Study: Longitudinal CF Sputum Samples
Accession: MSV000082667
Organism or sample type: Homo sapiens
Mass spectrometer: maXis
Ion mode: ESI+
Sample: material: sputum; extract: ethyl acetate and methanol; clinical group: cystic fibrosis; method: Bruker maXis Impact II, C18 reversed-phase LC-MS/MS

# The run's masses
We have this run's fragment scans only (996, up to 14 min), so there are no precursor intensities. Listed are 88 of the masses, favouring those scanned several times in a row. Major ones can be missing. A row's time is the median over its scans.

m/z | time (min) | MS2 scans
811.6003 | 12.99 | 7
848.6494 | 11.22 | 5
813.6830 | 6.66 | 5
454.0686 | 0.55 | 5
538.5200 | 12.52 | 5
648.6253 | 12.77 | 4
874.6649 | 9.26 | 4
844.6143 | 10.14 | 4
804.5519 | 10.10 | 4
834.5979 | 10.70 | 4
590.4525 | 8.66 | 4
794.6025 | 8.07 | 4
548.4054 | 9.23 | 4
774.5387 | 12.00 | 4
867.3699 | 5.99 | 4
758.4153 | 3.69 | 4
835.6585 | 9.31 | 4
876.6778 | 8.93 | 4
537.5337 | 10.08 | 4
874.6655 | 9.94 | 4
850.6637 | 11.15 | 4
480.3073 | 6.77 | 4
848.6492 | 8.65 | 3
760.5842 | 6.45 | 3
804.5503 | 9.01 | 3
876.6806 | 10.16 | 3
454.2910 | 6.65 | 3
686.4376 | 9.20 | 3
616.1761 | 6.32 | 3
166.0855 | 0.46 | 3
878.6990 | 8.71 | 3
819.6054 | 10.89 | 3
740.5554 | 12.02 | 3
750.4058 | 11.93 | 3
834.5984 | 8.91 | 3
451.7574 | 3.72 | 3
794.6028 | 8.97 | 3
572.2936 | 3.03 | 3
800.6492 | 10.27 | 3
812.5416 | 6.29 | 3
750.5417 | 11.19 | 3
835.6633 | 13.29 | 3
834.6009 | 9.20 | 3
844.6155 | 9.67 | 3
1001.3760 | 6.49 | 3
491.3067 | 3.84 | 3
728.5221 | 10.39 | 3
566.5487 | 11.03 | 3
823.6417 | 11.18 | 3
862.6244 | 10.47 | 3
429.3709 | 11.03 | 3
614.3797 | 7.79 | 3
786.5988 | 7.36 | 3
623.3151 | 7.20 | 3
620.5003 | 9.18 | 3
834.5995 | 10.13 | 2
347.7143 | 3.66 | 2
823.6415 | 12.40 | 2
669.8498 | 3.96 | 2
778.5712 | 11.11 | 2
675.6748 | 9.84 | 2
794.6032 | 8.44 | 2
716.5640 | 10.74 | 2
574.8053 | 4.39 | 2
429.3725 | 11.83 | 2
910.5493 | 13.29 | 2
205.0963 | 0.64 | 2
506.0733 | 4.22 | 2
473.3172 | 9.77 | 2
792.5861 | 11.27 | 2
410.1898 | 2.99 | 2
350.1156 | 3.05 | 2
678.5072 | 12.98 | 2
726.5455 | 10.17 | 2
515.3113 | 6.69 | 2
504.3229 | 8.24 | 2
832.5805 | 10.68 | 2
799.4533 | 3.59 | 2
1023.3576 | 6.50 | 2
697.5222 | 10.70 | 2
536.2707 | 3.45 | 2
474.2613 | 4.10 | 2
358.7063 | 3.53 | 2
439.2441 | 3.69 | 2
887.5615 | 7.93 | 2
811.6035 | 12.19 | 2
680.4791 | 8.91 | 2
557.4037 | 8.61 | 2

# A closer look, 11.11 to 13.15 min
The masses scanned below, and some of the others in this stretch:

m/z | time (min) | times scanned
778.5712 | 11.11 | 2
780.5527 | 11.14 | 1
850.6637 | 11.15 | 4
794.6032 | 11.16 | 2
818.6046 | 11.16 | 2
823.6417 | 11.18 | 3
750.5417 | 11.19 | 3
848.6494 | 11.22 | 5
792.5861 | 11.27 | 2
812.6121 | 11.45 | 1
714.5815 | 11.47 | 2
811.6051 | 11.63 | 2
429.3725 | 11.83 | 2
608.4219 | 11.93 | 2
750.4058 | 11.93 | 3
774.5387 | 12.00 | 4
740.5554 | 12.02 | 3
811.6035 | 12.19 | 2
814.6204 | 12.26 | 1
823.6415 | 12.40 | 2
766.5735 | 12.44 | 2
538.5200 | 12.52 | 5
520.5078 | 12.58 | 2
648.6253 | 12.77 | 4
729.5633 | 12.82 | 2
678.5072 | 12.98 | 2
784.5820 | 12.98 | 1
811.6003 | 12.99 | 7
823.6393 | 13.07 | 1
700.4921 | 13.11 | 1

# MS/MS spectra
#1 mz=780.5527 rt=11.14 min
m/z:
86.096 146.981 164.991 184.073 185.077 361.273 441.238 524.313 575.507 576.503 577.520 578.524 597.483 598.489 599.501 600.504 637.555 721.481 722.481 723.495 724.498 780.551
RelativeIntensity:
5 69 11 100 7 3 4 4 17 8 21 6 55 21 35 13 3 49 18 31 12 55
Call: Ion formula C42H80NNaO8P+; adduct and structure open. Class: Glycerophospholipids.
Peak assignments: m/z 780.551 precursor; m/z 722.481 C39H72NaO8P+•; m/z 164.991 C2H7NaO5P+; m/z 146.981 C2H5NaO4P+; m/z 86.096 C5H12N+

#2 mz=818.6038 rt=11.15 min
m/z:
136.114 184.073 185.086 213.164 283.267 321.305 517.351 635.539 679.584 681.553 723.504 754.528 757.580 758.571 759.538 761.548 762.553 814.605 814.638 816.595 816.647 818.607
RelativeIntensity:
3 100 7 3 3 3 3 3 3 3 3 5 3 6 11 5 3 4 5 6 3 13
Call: [M+H]+ of PC O-40:7, C48H84NO7P (rule-based lipid annotation).

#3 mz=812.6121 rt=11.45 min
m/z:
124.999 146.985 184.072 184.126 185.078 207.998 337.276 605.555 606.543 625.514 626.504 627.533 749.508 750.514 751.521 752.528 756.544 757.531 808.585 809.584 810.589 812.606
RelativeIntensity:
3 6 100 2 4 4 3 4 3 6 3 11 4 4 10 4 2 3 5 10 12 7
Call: C46H87NO8P+; most likely C46H86NO8P as [M+H]+. No structure assigned. Class: Glycerophospholipids.
Peak assignments: m/z 812.606 precursor; m/z 627.533 C41H71O4+; m/z 625.514 C34H74O7P+ (loss of C12H13NO)

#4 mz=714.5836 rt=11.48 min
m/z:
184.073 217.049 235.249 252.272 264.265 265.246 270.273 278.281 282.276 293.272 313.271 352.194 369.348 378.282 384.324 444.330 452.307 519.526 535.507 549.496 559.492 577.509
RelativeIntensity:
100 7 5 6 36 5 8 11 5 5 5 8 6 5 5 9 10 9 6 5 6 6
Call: hexosylceramide; HexCer 35:1;O2; C41H79NO8; [M+H]+.
Peak assignments: m/z 559.492 C33H67O6+ (loss of C8H13NO2); m/z 535.507 C35H67O3+ (loss of C6H13NO5); m/z 444.330 C24H46NO6+; m/z 384.324 C26H42NO+; m/z 378.282 C19H40NO6+; m/z 352.194 C15H30NO8+; m/z 313.271 C19H37O3+; m/z 282.276 C18H36NO+; m/z 217.049 C12H9O4+

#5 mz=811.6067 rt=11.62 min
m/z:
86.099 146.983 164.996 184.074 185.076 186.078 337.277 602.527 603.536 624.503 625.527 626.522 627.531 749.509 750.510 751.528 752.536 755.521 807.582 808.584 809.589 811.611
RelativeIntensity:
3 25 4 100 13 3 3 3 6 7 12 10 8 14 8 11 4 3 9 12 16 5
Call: Tentatively the lipid PC 38:4 (C46H84NO8P, [M+H]+). What was isolated is the M+1 isotope of that ion.

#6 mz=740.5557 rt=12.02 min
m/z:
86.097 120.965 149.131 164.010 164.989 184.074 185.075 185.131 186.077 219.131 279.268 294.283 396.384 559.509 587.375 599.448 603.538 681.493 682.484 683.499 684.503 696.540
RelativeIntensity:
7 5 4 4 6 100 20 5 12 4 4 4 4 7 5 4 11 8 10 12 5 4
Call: [M+H]+ of PC O-34:4, C42H78NO7P (rule-based lipid annotation).
Peak assignments: m/z 683.499 C39H72O7P+ (loss of C3H7N); m/z 279.268 C19H35O+; m/z 185.131 C14H17+; m/z 164.010 C4H7NO4P+

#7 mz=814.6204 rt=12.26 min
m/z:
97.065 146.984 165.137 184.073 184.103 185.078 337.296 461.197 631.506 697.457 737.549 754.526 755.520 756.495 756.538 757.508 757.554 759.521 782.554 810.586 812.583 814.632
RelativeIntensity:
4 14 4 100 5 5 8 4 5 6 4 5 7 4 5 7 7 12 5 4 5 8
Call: Tentative composition C46H87NO8P+. What was isolated is the M+2 isotope of that ion.

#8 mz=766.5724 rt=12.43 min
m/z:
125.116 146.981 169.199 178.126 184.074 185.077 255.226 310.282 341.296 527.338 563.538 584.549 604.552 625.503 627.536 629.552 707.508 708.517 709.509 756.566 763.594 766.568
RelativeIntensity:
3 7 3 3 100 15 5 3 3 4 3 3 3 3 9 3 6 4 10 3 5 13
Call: Ion formula C44H81NO7P+; adduct and structure open. Class: Glycerophospholipids.

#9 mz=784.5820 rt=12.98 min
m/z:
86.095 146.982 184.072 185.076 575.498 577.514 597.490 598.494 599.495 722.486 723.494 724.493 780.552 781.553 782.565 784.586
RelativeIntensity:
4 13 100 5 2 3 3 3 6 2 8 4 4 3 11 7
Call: C44H83NO8P+; most likely C44H82NO8P as [M+H]+. No structure assigned. Class: Glycerophospholipids.

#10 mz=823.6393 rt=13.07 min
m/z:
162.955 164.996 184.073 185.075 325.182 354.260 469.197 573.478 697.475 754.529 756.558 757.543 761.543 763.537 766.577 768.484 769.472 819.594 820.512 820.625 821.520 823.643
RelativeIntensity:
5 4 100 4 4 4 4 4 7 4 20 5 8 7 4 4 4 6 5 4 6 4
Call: Likely the lipid PC O-40:5 (C48H88NO7P, [M+H]+). What was isolated is the M+1 isotope of that ion.

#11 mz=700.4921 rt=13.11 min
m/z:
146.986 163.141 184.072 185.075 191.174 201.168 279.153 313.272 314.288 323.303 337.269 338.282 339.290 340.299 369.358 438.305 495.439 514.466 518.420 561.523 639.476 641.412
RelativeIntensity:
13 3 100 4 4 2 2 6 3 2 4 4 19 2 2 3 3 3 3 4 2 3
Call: C38H71NO8P+; most likely C38H70NO8P as [M+H]+. No structure assigned. Class: Glycerophospholipids.
Peak assignments: m/z 561.523 C37H69O3+ (loss of CH2NO5P); m/z 339.290 C24H37N+•; m/z 313.272 C19H37O3+

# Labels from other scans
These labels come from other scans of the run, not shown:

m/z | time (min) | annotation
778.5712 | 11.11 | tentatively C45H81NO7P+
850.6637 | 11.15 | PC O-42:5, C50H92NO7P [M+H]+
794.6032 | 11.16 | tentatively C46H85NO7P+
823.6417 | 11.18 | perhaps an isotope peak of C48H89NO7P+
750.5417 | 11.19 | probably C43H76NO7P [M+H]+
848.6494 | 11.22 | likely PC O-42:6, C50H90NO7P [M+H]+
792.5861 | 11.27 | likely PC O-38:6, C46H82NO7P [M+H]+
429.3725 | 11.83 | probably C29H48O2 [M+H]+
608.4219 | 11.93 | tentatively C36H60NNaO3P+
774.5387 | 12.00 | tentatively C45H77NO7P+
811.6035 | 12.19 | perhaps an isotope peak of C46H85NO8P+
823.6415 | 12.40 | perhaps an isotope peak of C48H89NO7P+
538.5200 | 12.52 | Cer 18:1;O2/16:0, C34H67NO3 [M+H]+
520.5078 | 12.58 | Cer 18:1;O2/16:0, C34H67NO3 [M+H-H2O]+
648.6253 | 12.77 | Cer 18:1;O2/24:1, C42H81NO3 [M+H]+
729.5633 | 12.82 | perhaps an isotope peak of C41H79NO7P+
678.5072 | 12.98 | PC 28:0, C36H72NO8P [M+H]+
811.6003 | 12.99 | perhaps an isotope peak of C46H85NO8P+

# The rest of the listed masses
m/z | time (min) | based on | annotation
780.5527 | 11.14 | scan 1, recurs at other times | C42H80NNaO8P+ (perhaps background, or a peak's tail)
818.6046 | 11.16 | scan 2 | PC O-40:7, C48H84NO7P [M+H]+
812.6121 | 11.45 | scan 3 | probably C46H86NO8P [M+H]+
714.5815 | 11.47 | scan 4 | HexCer 35:1;O2, C41H79NO8 [M+H]+
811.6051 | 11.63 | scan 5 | perhaps an isotope peak of C46H85NO8P+
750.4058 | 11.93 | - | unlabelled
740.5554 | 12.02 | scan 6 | PC O-34:4, C42H78NO7P [M+H]+
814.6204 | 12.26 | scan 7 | perhaps an isotope peak of C46H87NO8P+
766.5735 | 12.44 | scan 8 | C44H81NO7P+
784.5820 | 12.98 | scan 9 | probably C44H82NO8P [M+H]+
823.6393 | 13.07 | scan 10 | perhaps an isotope peak of C48H89NO7P+
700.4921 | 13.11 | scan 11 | probably C38H70NO8P [M+H]+